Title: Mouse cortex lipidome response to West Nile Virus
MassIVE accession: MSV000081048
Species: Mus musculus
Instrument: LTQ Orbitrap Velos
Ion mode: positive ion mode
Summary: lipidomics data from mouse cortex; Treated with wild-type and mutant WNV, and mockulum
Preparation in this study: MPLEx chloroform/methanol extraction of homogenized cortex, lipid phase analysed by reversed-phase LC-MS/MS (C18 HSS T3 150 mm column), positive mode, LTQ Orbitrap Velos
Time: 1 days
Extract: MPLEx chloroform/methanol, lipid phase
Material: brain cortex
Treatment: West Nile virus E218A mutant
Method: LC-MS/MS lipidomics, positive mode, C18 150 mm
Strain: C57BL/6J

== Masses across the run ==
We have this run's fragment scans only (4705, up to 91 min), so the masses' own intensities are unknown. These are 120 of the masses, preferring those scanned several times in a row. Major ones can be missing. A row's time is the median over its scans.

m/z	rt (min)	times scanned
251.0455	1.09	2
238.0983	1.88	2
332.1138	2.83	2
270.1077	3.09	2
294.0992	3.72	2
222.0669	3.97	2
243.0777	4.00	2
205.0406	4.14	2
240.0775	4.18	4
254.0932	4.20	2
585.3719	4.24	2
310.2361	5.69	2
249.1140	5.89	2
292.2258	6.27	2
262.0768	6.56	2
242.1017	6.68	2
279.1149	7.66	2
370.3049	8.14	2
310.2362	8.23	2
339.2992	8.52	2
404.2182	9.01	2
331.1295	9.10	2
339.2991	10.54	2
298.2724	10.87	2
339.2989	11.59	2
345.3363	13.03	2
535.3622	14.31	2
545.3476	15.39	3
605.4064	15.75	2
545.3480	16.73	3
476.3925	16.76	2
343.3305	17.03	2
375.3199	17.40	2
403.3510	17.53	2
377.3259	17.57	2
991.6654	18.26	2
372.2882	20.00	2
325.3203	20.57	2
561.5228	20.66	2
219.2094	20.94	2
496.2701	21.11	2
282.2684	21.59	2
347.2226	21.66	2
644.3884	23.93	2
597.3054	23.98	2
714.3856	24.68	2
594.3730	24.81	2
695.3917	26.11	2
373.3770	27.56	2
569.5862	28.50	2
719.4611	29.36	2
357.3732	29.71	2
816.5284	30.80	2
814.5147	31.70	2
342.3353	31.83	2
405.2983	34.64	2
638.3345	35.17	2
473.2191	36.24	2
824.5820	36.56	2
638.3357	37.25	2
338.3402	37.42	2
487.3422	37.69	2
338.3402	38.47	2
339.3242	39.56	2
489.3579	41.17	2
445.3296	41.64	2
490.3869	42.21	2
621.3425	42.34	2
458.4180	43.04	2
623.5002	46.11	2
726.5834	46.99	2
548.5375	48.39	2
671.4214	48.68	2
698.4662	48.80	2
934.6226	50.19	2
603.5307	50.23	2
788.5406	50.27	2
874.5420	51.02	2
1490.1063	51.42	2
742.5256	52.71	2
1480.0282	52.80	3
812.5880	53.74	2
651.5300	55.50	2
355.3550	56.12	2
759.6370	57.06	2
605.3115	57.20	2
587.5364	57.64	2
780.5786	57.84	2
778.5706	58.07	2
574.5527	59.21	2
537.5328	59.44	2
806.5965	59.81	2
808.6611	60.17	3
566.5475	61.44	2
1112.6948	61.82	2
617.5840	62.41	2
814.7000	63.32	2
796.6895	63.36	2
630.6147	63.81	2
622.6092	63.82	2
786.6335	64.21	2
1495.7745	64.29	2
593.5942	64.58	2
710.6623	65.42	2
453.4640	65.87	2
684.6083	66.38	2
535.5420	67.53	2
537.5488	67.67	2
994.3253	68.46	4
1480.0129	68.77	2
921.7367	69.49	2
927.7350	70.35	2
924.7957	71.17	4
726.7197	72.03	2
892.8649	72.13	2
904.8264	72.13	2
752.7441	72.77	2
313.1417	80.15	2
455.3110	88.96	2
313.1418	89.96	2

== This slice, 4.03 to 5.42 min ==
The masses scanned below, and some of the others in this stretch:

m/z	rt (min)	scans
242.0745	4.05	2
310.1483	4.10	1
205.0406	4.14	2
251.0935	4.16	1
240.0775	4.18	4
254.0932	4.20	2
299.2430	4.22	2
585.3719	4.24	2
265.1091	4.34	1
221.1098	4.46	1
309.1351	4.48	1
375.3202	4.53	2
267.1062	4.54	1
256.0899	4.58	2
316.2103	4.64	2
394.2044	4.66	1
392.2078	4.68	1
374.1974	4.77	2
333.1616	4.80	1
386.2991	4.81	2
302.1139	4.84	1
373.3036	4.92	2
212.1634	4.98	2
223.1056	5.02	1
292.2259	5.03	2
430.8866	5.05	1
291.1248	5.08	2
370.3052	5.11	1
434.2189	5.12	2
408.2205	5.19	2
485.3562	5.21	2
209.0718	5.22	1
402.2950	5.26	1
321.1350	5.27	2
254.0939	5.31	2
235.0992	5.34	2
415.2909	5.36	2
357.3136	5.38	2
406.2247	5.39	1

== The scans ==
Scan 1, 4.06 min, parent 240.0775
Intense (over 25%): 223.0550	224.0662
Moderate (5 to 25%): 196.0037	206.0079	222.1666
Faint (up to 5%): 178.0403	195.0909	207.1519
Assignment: Ion formula C12H15ClNO2+; adduct and structure open. This scan alone may not settle the call. Some main peaks are unassigned, so the spectrum may be mixed.

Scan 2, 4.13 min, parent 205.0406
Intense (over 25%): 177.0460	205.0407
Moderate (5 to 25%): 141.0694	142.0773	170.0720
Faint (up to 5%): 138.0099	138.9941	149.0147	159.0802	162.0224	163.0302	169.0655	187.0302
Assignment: Ion formula C12H10ClO+; adduct and structure open.
Assigned peaks: 138.9941 C7H4ClO+ loss of C5H6; 141.0694 C11H9+ loss of CHClO; 142.0773 C11H10+•; 149.0147 C9H6Cl+ loss of C3H4O; 170.0720 C12H10O+•; 177.0460 C11H10Cl+ loss of CO; 187.0302 C12H8Cl+ loss of H2O; 205.0407 C12H10ClO+ (precursor)
Candidates for C12H9ClO [M+H]+, with the chance of each: Clc1ccccc1C=Cc1ccco1 (in silico) 6%; 2-[(E)-2-(4-chlorophenyl)ethenyl]furan, Clc1ccc(C=Cc2ccco2)cc1 5%; none of these 89%

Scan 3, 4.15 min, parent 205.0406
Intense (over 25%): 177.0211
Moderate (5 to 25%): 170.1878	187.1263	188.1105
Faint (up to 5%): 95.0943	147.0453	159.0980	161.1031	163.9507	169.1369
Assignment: Ion formula C12H10ClO+; adduct and structure open. This scan alone may not settle the call. Some main peaks are unassigned, so the spectrum may be mixed.

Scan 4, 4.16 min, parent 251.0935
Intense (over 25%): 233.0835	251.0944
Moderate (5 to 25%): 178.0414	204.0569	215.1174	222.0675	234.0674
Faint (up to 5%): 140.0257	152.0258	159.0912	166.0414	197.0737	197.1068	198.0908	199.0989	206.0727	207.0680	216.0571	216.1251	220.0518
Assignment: Likely formula C13H15ClN2O ([M+H]+, ion C13H16ClN2O+).
Assigned peaks: 152.0258 C8H7ClN+ loss of C5H9NO; 178.0414 C10H9ClN+ loss of C3H7NO; 197.1068 C13H13N2+; 204.0569 C12H11ClN+ loss of CH5NO; 215.1174 C13H15N2O+ loss of HCl; 222.0675 C12H13ClNO+ loss of CH3N; 233.0835 C13H14ClN2+ loss of H2O; 234.0674 C13H13ClNO+ loss of NH3; 251.0944 C13H16ClN2O+ (precursor)

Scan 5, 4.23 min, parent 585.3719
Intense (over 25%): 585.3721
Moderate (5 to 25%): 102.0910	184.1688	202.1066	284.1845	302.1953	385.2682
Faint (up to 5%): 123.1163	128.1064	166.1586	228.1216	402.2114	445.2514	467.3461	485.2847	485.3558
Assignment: Best ion formula, uncertain: C30H53N2O9+.
Assigned peaks: 102.0910 C5H12NO+; 123.1163 C9H15+; 128.1064 C7H14NO+; 166.1586 C11H20N+; 184.1688 C11H22NO+; 202.1066 C9H16NO4+; 284.1845 C15H26NO4+; 302.1953 C15H28NO5+; 385.2682 C20H37N2O5+; 402.2114 C19H32NO8+; 445.2514 C21H37N2O8+; 467.3461 C26H47N2O5+; 485.2847 C24H41N2O8+; 485.3558 C26H49N2O6+; 585.3721 C30H53N2O9+ (precursor)

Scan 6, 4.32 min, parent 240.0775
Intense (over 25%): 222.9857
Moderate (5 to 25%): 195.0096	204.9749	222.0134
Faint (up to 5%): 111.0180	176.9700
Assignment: Ion formula C12H15ClNO2+; adduct and structure open. This scan alone may not settle the call. Some main peaks are unassigned, so the spectrum may be mixed.

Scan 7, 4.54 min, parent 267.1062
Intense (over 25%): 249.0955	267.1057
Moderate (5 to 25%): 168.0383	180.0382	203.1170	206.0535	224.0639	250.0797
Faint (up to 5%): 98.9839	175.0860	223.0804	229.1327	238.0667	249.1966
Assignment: Losses from the precursor: H2O to 249.0955. Tentative formulas, best first: C9H16N4NaO4+ 0.30.

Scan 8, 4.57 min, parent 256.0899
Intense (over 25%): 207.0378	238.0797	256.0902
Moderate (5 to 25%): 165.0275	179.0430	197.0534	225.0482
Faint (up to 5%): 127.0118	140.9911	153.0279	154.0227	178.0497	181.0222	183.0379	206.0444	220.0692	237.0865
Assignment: Losses from the precursor: H2O to 238.0797, CH5N to 225.0482, 2 H2O to 220.0692, C3H9NO2 to 165.0275.

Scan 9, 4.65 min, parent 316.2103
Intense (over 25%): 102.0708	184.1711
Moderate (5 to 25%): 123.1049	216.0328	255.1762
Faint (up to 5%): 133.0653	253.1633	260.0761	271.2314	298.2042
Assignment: Best ion formula, uncertain: C16H30NO5+. This scan alone may not settle the call. Some main peaks are unassigned, so the spectrum may be mixed.

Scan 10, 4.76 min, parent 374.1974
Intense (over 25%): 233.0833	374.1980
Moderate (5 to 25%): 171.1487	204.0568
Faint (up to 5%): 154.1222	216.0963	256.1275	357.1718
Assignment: Likely formula C21H28ClN3O ([M+H]+, ion C21H29ClN3O+).
Assigned peaks: 171.1487 C9H19N2O+; 204.0568 C12H11ClN+; 233.0833 C13H14ClN2+; 374.1980 C21H29ClN3O+ (precursor)

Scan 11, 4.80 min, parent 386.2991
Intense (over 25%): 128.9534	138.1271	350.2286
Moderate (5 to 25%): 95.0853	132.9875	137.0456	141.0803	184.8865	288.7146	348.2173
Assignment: Low-mass fragments fit 138.1271 C9H16N+, 137.0456 C5H5N4O+, 95.0853 C7H11+.

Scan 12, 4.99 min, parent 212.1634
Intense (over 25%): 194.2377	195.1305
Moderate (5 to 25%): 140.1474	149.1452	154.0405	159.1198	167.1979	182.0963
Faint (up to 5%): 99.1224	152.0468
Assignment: Best ion formula, uncertain: C12H22NO2+. Some main peaks are unassigned, so the spectrum may be mixed.

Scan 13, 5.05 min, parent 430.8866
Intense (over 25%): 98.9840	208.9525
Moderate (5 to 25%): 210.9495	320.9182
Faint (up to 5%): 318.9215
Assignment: Likely inorganic or metal-containing ion.

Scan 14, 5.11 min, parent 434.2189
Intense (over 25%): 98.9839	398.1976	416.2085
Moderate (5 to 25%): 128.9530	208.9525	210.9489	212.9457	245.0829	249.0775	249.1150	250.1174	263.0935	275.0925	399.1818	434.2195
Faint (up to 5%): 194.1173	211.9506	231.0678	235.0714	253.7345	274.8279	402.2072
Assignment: Losses from the precursor: H2O to 416.2085, H2O + NH3 to 399.1818, 2 H2O to 398.1976.

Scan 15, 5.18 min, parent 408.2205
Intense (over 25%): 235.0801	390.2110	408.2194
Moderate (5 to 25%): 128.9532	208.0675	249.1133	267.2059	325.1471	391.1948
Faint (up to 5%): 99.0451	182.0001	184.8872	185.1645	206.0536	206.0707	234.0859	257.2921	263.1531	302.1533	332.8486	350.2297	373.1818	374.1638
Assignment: Losses from the precursor: NH3 to 391.1948, H2O to 390.2110.

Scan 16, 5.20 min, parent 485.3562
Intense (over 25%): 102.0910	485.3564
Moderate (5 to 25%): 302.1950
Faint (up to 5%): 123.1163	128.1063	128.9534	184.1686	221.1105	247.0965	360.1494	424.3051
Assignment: Likely CC1(C)CC(OC(=O)CCC(=O)OC2CC(C)(C)N(CCO)C(C)(C)C2)CC(C)(C)N1CCO (C26H48N2O6, [M+H]+).
Assigned peaks: 102.0910 C5H12NO+; 123.1163 C9H15+; 128.1063 C7H14NO+; 184.1686 C11H22NO+; 302.1950 C15H28NO5+; 485.3564 C26H49N2O6+ (precursor)
Candidates for C26H48N2O6 [M+H]+, with the chance of each: CC1(C)CC(OC(=O)CCC(=O)OC2CC(C)(C)N(CCO)C(C)(C)C2)CC(C)(C)N1CCO 71%; CCON1C(C)(C)CC(OC(=O)CCC(=O)OC2CC(C)(C)N(OCC)C(C)(C)C2)CC1(C)C 4%; none of these 25%

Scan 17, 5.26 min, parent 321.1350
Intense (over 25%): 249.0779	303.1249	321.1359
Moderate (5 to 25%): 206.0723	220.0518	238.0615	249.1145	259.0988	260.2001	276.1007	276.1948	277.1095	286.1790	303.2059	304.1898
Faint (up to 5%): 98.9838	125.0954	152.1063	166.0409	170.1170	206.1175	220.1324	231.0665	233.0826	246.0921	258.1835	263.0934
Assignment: Best ion formula, uncertain: C17H22ClN2O2+.
Assigned peaks: 206.0723 C12H13ClN+; 220.0518 C12H11ClNO+; 238.0615 C12H13ClNO2+ loss of C5H9N; 249.0779 C13H14ClN2O+ loss of C4H8O; 249.1145 C14H18ClN2+ loss of C3H4O2; 259.0988 C15H16ClN2+ loss of C2H6O2; 277.1095 C15H18ClN2O+ loss of C2H4O; 303.1249 C17H20ClN2O+ loss of H2O; 321.1359 C17H22ClN2O2+ (precursor)

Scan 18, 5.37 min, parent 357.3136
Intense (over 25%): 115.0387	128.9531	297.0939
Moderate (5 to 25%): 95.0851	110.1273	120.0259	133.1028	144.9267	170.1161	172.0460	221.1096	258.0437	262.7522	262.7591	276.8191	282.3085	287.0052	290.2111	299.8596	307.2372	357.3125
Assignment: Low-mass fragments fit 115.0387 C5H7O3+, 95.0851 C7H11+.

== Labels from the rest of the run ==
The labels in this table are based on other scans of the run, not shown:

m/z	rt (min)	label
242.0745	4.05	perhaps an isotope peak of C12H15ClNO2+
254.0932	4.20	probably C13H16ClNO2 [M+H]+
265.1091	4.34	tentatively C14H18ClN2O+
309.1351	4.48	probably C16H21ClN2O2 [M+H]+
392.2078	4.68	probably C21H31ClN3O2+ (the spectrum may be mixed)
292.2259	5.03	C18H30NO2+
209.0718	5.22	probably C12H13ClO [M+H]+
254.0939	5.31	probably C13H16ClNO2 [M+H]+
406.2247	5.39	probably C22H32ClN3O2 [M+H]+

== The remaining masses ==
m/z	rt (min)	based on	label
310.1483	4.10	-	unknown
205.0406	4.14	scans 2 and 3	C12H10ClO+
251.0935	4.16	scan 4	probably C13H15ClN2O [M+H]+
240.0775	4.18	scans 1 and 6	probably C12H15ClNO2+ (the spectrum may be mixed)
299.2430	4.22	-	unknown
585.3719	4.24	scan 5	tentatively C30H53N2O9+
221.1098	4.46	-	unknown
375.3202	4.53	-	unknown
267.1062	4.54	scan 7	unknown
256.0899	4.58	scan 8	unknown
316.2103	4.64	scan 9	tentatively C16H30NO5+ (the spectrum may be mixed)
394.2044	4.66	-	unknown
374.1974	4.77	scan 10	probably C21H28ClN3O [M+H]+
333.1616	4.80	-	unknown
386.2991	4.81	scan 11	unknown
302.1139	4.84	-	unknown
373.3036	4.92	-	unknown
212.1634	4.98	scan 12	tentatively C12H22NO2+ (the spectrum may be mixed)
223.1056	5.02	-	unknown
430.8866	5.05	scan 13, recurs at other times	probably an inorganic or metal-containing ion (perhaps background, or a peak's tail)
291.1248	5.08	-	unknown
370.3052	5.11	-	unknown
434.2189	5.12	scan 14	unknown
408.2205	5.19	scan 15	unknown
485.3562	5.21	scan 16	likely CC1(C)CC(OC(=O)CCC(=O)OC2CC(C)(C)N(CCO)C(C)(C)C2)CC(C)(C)N1CCO, C26H48N2O6 [M+H]+, usually a lab contaminant
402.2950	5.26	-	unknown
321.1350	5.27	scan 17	tentatively C17H22ClN2O2+
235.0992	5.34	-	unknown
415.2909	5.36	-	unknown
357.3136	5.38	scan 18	unknown